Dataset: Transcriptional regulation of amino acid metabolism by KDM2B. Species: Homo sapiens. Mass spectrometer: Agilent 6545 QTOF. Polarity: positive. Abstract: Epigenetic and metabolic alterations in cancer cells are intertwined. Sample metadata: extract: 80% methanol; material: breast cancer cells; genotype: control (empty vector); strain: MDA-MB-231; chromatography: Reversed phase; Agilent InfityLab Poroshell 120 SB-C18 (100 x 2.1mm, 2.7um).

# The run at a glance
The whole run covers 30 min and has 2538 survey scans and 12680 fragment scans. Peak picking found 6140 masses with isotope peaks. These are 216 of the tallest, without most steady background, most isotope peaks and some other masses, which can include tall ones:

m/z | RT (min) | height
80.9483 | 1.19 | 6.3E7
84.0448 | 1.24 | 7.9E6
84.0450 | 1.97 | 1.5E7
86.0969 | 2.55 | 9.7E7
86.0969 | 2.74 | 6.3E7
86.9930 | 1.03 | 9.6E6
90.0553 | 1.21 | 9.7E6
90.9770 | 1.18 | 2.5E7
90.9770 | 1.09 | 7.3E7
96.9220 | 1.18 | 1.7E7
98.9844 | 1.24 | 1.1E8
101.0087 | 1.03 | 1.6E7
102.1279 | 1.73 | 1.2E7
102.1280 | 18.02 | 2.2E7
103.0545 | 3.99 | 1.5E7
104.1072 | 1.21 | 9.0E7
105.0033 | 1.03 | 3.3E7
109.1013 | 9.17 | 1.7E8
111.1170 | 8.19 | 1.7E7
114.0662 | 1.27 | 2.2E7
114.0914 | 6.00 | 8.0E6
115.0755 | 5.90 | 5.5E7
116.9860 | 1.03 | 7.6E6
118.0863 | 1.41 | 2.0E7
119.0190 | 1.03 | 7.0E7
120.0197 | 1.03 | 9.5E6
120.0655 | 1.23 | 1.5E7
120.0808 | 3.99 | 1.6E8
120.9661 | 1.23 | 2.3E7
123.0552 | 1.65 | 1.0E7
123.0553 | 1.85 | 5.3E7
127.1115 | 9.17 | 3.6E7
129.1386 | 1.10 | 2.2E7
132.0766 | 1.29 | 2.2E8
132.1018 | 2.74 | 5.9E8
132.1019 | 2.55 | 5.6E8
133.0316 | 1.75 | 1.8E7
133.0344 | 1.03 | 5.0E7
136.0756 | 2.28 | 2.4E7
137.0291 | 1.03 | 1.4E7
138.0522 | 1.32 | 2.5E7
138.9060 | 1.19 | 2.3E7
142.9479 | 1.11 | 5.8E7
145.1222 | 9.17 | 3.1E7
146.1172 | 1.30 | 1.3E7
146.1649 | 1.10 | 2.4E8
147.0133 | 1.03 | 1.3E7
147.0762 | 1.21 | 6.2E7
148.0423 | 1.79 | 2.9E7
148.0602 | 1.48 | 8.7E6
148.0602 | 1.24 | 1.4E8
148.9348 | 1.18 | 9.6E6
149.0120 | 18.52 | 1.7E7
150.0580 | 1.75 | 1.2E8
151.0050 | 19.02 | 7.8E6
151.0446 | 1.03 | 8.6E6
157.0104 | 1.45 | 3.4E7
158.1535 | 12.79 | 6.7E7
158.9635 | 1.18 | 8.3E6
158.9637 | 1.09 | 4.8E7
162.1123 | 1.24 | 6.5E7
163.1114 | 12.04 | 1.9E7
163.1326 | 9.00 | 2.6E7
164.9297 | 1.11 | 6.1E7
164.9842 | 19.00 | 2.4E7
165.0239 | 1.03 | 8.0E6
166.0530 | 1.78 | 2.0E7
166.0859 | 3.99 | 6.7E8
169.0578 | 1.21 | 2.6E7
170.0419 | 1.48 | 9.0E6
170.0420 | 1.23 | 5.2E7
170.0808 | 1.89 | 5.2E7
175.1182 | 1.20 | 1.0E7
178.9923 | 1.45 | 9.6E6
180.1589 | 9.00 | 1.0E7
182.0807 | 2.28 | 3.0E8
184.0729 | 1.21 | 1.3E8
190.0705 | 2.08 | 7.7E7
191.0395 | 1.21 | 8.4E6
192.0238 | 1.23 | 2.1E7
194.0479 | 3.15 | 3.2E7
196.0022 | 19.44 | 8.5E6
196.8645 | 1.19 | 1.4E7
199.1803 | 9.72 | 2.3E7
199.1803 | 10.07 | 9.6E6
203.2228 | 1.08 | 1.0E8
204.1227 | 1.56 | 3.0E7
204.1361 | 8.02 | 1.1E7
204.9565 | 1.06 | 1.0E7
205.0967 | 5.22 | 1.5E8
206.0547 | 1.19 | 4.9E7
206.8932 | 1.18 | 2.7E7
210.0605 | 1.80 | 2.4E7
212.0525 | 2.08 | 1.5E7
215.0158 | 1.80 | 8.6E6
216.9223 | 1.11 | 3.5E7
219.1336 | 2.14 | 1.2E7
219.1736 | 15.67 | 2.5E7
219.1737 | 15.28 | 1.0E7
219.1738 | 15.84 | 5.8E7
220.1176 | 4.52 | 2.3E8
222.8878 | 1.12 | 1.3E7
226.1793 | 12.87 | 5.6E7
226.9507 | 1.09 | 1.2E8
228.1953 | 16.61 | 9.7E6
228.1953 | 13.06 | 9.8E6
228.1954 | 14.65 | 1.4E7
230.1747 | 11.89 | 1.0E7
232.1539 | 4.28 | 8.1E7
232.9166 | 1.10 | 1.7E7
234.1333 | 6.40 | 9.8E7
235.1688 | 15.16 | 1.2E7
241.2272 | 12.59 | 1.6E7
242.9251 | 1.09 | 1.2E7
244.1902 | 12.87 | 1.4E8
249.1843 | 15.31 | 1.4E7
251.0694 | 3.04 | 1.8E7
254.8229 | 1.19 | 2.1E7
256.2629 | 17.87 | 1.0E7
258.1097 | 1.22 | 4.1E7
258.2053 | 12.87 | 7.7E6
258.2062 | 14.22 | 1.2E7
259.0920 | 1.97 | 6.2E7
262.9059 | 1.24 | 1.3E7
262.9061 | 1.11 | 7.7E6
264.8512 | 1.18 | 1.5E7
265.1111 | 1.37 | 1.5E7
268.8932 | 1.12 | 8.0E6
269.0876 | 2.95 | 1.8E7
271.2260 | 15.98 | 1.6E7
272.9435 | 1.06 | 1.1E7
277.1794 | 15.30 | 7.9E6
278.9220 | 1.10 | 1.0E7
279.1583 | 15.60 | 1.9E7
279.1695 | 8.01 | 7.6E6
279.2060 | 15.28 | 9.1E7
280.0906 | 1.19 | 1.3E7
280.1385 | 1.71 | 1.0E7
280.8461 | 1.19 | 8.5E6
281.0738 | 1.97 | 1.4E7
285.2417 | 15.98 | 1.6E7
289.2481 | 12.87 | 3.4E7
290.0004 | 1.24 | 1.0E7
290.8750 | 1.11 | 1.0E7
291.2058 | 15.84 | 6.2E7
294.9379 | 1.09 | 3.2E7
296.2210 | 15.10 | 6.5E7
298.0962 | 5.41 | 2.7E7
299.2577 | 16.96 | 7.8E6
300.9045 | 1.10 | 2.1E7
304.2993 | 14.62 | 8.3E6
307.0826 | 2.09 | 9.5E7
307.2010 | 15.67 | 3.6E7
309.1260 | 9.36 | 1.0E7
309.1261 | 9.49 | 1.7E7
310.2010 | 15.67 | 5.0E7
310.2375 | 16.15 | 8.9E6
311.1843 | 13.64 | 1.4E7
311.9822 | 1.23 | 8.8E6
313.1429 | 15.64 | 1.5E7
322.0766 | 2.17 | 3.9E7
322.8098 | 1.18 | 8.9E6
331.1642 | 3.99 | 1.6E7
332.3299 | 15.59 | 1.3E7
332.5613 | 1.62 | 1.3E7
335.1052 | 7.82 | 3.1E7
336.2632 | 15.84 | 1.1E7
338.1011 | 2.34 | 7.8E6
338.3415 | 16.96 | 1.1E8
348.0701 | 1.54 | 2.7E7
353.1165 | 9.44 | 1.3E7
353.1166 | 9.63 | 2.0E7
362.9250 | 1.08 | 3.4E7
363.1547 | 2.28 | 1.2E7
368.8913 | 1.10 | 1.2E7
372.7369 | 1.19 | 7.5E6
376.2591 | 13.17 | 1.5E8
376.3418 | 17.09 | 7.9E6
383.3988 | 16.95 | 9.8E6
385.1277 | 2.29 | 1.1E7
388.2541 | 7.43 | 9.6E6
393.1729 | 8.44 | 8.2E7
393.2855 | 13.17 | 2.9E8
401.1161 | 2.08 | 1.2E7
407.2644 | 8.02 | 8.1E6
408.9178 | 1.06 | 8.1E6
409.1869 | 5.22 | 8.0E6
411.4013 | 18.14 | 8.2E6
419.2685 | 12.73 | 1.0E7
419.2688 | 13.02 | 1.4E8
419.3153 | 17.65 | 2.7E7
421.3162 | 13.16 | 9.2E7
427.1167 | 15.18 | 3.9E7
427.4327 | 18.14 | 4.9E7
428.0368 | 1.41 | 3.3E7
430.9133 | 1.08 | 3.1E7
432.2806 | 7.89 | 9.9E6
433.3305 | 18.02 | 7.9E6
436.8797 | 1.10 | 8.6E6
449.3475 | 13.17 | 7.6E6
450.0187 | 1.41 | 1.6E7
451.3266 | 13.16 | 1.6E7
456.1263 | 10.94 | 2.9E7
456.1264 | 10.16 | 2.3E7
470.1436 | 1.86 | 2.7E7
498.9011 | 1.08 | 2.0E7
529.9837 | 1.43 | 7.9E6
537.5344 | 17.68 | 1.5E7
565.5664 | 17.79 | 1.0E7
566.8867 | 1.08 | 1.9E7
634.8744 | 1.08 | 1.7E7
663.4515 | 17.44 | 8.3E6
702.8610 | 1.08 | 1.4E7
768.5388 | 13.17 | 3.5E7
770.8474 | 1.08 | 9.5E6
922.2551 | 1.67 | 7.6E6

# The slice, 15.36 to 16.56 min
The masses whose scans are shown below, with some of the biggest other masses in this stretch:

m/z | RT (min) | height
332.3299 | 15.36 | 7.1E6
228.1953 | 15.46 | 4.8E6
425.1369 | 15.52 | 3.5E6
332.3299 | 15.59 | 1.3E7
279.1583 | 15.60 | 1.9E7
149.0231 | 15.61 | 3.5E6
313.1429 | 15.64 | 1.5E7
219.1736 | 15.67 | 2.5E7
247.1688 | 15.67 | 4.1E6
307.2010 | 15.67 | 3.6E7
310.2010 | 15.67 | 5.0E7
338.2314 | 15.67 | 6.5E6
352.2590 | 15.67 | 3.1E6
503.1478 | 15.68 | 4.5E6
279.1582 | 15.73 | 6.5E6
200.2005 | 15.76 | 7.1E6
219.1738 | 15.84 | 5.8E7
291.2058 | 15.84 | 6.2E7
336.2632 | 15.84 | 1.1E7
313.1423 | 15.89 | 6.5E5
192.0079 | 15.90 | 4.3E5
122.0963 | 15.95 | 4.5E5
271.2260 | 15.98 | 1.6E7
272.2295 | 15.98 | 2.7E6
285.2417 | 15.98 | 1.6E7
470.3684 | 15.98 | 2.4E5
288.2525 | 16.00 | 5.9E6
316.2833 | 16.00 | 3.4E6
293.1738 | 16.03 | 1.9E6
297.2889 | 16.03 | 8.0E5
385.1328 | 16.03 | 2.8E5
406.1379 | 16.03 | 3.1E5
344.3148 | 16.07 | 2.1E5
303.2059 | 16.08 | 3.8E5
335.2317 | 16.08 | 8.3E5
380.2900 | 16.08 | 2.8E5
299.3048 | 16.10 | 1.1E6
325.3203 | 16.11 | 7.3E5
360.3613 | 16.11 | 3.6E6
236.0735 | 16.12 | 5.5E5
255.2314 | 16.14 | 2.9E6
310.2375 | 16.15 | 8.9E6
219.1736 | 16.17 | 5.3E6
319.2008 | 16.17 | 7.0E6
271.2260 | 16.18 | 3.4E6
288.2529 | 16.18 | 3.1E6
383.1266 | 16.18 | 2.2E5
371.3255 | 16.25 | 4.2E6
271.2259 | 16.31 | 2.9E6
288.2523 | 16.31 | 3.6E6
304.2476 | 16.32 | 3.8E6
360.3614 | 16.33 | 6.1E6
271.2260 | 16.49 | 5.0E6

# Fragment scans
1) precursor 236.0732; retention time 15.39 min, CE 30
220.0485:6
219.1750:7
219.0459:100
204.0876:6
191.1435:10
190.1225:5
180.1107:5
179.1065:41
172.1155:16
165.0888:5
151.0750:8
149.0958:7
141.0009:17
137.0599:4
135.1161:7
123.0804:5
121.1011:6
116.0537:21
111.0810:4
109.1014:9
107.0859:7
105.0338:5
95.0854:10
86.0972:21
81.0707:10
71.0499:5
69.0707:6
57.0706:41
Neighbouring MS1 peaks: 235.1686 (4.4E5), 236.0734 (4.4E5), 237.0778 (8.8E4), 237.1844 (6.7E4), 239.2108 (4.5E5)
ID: Tentative composition C12H14NO2S+.

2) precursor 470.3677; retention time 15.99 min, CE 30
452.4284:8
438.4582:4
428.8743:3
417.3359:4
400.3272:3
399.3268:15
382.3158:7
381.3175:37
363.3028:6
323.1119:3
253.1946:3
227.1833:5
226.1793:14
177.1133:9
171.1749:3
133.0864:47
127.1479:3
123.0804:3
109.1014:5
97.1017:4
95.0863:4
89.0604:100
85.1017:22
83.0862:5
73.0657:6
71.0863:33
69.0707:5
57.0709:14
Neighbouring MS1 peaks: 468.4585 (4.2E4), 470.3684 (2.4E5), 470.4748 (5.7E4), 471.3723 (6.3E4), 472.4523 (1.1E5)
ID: [M+NH4]+ of C23H48O8; a weak lead is CCCCCCCCCOCCOCCOCCOCCOCCOCCOCCO or something close to it.
Assigned peaks:
  57.0709 C4H9+
  69.0707 C5H9+
  71.0863 C5H11+
  73.0657 C4H9O+
  83.0862 C6H11+
  85.1017 C6H13+
  89.0604 C4H9O2+
  95.0863 C7H11+
  97.1017 C7H13+
  109.1014 C8H13+
  133.0864 C6H13O3+
  177.1133 C8H17O4+
Structure candidates for C23H48O8 [M+NH4]+, most likely first:
  CCCCCCCCCOCCOCCOCCOCCOCCOCCOCCO: 0.40
  something else: 0.60

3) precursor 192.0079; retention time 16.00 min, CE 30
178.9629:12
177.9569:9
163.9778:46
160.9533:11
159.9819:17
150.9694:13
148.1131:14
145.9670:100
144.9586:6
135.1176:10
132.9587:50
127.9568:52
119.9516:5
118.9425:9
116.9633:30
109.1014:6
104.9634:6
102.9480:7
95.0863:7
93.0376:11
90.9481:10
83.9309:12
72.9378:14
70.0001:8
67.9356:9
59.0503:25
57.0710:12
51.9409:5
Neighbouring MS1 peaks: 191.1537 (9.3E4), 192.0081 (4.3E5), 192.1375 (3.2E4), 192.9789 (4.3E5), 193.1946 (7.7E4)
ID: Reads as inorganic or metal-containing ion.

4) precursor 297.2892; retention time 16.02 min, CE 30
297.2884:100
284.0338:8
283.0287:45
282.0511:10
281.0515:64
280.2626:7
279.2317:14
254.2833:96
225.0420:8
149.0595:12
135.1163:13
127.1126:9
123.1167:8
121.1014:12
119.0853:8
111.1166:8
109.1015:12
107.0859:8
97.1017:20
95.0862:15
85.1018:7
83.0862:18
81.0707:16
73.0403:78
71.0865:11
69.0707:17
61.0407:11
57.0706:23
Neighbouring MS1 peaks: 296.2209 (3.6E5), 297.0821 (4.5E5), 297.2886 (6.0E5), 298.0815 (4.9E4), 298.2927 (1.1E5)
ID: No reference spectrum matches. No formula scored well. Small ions: 127.1126 C8H15O+, 109.1015 C8H13+, 97.1017 C7H13+, 95.0862 C7H11+, 85.1018 C6H13+, 83.0862 C6H11+, 73.0403 C2H5N2O+.

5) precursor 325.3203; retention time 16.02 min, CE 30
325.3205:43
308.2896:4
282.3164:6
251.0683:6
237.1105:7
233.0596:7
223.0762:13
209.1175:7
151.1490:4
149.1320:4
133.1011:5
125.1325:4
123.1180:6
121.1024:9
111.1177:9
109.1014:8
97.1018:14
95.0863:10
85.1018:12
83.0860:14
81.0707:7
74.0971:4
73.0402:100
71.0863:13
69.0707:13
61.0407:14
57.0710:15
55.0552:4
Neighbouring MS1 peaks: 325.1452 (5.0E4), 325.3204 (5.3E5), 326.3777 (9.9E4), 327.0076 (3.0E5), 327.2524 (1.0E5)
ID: Tentative composition C20H41N2O+. This spectrum alone may not be enough to confirm it.
Assigned peaks:
  55.0552 C4H7+
  57.0710 C4H9+
  69.0707 C5H9+
  71.0863 C5H11+
  73.0402 C2H5N2O+
  74.0971 C4H12N+
  81.0707 C6H9+
  83.0860 C6H11+
  85.1018 C6H13+
  95.0863 C7H11+
  97.1018 C7H13+
  109.1014 C8H13+
  111.1177 C8H15+
  121.1024 C9H13+
  123.1180 C9H15+
  133.1011 C10H13+
  282.3164 C19H40N+ loss of HNCO
  325.3205 C20H41N2O+ precursor
Structure candidates for C20H40N2O [M+H]+, most likely first:
  [(Z)-nonadec-9-enyl]urea, CCCCCCCCCC=CCCCCCCCCNC(N)=O: 0.28
  something else: 0.72

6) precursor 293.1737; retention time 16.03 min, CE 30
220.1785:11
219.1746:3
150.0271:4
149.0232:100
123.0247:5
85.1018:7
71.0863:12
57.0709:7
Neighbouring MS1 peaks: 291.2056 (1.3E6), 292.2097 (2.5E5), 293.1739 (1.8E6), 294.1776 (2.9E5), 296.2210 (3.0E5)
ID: C17H25O4+; most likely C17H24O4 as [M+H]+. No structure assigned.
Assigned peaks:
  57.0709 C4H9+
  71.0863 C5H11+
  85.1018 C6H13+
  149.0232 C8H5O3+ loss of C9H20O
Structure candidates for C17H24O4 [M+H]+, most likely first:
  monoisononyl phthalate, CC(C)CCCCCCOC(=O)c1ccccc1C(=O)O: 0.18
  2-nonoxycarbonylbenzoic acid, CCCCCCCCCOC(=O)c1ccccc1C(=O)O: 0.17
  something else: 0.65

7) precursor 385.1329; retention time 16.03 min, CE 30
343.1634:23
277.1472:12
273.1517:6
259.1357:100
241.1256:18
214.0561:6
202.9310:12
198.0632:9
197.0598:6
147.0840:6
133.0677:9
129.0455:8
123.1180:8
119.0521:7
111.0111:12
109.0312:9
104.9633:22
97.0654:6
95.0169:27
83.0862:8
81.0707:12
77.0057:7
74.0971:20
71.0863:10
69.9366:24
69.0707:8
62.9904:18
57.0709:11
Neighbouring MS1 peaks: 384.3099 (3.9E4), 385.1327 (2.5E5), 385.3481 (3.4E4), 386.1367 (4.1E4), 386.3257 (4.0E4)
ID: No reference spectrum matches. No formula scored well. Small ions: 129.0455 C8H5N2+, 97.0654 C6H9O+, 83.0862 C6H11+, 74.0971 C4H12N+.

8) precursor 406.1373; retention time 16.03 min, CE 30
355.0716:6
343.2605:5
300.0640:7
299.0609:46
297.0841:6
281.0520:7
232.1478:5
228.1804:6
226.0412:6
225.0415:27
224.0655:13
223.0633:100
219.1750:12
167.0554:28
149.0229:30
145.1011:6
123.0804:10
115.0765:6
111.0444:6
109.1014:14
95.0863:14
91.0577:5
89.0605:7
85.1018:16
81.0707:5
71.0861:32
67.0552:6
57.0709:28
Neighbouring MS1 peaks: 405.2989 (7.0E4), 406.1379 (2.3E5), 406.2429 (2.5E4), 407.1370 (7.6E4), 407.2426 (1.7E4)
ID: Reads as siloxane background ion.

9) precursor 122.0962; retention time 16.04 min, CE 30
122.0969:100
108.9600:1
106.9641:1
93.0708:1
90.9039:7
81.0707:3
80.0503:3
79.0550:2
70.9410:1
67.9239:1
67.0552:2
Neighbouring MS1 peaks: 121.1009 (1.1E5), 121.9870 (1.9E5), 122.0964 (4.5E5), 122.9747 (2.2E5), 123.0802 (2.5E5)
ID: Composition C8H12N+; not identified further.

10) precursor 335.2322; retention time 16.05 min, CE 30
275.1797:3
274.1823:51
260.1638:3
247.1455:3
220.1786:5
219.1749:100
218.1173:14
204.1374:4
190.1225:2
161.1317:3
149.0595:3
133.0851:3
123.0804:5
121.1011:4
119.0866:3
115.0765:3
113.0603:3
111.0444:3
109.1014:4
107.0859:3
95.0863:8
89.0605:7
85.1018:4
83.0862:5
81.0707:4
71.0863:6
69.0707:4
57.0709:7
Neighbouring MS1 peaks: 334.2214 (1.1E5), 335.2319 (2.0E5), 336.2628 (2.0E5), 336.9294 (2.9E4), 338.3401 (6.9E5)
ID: Tentative composition C19H31N2O3+. This ion alone may not settle the call.
Assigned peaks:
  57.0709 C4H9+
  71.0863 C5H11+
  83.0862 C6H11+
  85.1018 C6H13+
  95.0863 C7H11+
  123.0804 C8H11O+
  219.1749 C15H23O+ loss of C4H8N2O2

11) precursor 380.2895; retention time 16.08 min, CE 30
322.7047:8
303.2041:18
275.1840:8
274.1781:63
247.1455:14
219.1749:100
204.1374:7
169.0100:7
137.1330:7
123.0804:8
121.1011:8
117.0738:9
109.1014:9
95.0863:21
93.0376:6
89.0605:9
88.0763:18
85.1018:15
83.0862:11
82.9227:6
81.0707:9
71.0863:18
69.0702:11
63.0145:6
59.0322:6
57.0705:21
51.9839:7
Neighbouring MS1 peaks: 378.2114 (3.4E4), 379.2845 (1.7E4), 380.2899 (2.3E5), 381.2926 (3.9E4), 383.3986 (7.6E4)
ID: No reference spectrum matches. No formula scored well. Small ions: 137.1330 C10H17+, 123.0804 C8H11O+, 121.1011 C9H13+, 109.1014 C8H13+, 95.0863 C7H11+, 89.0605 C4H9O2+, 88.0763 C4H10NO+, 85.1018 C6H13+, 83.0862 C6H11+, 69.0702 C5H9+, 57.0705 C4H9+.

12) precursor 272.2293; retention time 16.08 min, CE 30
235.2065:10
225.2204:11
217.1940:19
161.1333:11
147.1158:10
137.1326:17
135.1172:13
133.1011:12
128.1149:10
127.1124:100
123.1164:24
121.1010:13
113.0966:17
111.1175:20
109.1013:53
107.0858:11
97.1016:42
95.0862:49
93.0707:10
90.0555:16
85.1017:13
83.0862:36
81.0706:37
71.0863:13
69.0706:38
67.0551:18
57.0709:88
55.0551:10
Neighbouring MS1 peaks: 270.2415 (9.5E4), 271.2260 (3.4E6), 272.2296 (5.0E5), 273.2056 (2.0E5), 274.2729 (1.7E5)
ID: Composition C16H31O3+; not identified further. What was isolated is the M+1 isotope of that ion.

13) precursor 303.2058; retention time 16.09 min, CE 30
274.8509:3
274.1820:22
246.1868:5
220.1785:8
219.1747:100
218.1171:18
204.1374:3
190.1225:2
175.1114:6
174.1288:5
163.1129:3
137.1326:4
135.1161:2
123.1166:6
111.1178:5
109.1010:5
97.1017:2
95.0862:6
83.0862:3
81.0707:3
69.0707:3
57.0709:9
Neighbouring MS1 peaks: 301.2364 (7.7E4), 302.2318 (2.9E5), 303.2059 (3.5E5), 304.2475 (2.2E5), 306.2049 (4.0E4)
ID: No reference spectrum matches. Tentative formulas, best first: C18H27N2O2+ 0.24. Small ions: 174.1288 C12H16N+, 95.0862 C7H11+.

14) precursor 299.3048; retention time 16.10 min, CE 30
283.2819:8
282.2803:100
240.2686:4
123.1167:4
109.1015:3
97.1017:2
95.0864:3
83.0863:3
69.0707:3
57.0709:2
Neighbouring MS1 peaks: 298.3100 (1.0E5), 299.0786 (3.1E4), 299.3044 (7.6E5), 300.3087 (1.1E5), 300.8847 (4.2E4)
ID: [M+H]+ of C18H38N2O; a weak lead is N-(2-aminoethyl)hexadecanamide, CCCCCCCCCCCCCCCC(=O)NCCN or something close to it.
Assigned peaks:
  123.1167 C9H15+
  240.2686 C16H34N+ loss of C2H5NO
  282.2803 C18H36NO+ loss of NH3

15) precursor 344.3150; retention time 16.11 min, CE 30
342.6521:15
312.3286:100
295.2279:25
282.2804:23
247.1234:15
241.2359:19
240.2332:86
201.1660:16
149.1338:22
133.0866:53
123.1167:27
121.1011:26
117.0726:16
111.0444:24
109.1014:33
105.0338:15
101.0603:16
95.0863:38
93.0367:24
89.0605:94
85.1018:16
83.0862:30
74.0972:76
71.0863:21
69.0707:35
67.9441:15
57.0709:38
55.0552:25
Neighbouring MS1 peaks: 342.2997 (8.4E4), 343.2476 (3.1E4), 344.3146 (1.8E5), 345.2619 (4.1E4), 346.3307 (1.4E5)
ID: Composition C20H42NO3+; not identified further.
Assigned peaks:
  55.0552 C4H7+
  57.0709 C4H9+
  69.0707 C5H9+
  71.0863 C5H11+
  74.0972 C4H12N+
  83.0862 C6H11+
  85.1018 C6H13+
  95.0863 C7H11+
  101.0603 C5H9O2+
  109.1014 C8H13+
  111.0444 C6H7O2+
  121.1011 C9H13+
  123.1167 C9H15+
  149.1338 C11H17+
  240.2332 C15H30NO+ loss of C5H12O2
  282.2804 C18H36NO+ loss of C2H6O2

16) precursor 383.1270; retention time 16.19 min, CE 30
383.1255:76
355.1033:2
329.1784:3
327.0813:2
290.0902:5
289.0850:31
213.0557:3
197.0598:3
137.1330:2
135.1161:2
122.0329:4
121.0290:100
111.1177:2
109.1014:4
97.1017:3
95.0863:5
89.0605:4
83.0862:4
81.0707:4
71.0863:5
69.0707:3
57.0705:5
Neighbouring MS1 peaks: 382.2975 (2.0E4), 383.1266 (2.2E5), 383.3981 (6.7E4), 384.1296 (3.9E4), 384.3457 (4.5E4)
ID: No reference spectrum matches. No formula scored well. Small ions: 95.0863 C7H11+, 57.0705 C4H9+.

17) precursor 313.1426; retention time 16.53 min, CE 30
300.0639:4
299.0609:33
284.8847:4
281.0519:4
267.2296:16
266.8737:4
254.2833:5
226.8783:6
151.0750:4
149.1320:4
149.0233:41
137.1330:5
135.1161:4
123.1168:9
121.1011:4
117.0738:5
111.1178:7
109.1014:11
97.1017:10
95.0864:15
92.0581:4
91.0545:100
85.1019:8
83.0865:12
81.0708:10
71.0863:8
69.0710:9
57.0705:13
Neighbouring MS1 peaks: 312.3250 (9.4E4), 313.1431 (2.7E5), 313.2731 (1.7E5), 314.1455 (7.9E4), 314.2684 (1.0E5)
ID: [M+H]+ of C19H20O4; probably Benzyl butyl phthalate, CCCCOC(=O)c1ccccc1C(=O)OCc1ccccc1 or a near isomer.
Assigned peaks:
  57.0705 C4H9+
  69.0710 C5H9+
  71.0863 C5H11+
  81.0708 C6H9+
  83.0865 C6H11+
  85.1019 C6H13+
  91.0545 C7H7+
  95.0864 C7H11+
  97.1017 C7H13+
  109.1014 C8H13+
  111.1178 C8H15+
  123.1168 C9H15+ loss of C10H6O4
  149.0233 C8H5O3+ loss of C11H16O
  149.1320 C11H17+ loss of C8H4O4

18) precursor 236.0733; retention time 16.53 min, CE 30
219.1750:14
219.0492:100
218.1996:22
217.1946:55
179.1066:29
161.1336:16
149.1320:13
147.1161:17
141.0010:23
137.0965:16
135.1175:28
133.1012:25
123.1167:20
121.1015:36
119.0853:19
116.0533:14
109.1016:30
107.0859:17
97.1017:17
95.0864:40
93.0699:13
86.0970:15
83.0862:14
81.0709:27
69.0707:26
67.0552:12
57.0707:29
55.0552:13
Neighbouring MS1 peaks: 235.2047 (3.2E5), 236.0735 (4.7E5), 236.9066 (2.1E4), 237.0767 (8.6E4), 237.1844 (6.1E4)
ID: Tentative composition C12H14NO2S+.

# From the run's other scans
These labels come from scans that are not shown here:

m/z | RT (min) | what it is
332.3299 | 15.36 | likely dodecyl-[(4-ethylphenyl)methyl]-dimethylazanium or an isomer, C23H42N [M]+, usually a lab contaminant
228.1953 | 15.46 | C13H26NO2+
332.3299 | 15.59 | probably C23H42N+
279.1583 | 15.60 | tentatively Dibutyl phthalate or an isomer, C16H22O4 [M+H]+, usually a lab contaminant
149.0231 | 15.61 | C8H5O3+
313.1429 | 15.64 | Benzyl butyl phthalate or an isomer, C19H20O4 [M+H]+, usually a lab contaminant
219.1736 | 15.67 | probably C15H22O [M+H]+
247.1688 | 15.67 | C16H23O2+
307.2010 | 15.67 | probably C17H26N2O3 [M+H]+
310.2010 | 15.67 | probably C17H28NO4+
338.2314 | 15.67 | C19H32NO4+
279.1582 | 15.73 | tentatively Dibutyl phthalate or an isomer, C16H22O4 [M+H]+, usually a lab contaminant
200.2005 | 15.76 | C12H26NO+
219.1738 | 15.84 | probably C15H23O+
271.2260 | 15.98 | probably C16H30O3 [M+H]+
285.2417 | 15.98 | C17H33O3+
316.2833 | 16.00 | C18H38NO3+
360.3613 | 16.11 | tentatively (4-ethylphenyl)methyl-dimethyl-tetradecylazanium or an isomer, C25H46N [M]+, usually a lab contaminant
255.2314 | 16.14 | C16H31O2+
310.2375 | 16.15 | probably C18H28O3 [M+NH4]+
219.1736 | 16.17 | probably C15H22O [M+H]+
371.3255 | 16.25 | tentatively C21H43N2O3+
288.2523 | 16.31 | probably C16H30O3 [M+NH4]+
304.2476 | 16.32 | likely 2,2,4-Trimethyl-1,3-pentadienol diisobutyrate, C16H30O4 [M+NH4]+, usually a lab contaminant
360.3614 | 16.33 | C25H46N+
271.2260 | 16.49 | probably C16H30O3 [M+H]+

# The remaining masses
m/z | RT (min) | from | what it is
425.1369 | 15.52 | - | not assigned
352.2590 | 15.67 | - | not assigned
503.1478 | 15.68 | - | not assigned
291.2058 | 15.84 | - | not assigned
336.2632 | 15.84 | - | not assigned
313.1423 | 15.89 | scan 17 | likely Benzyl butyl phthalate or an isomer, C19H20O4 [M+H]+, usually a lab contaminant
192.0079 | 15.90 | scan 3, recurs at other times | probably an inorganic or metal-containing ion (perhaps background, or a peak's tail)
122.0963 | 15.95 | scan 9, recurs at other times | probably C8H12N+ (perhaps background, or a peak's tail)
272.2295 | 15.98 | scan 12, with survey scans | probably an isotope peak of 271.2260
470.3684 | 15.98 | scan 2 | tentatively CCCCCCCCCOCCOCCOCCOCCOCCOCCOCCO or an isomer, C23H48O8 [M+NH4]+, usually a lab contaminant
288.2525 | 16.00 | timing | probably [M+NH4]+ of the molecule that gives 271.2260 (C16H30O3)
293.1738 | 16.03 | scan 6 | probably C17H24O4 [M+H]+
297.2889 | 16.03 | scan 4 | not assigned
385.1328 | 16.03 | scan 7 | not assigned
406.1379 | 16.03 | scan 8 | probably a siloxane background ion
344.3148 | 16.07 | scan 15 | C20H42NO3+
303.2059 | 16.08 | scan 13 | not assigned
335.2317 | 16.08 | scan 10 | tentatively C19H31N2O3+
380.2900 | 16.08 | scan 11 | not assigned
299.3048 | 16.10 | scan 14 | tentatively N-(2-aminoethyl)hexadecanamide or an isomer, C18H38N2O [M+H]+, usually a lab contaminant
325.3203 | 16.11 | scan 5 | tentatively C20H41N2O+
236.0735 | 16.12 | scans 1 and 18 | tentatively C12H14NO2S+
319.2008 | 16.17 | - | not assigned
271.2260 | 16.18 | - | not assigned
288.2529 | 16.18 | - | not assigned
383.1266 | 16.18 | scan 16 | not assigned
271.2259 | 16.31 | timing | probably [M+H]+ of the molecule that gives 288.2523 (C16H30O3)

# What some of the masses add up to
- At 15.98 min, 2 masses probably come from one molecule, C16H30O3: 271.2260 [M+H]+ and 288.2525 [M+NH4]+.
- At 16.31 min, 2 masses probably come from one molecule, C16H30O3: 288.2523 [M+NH4]+ and 271.2259 [M+H]+.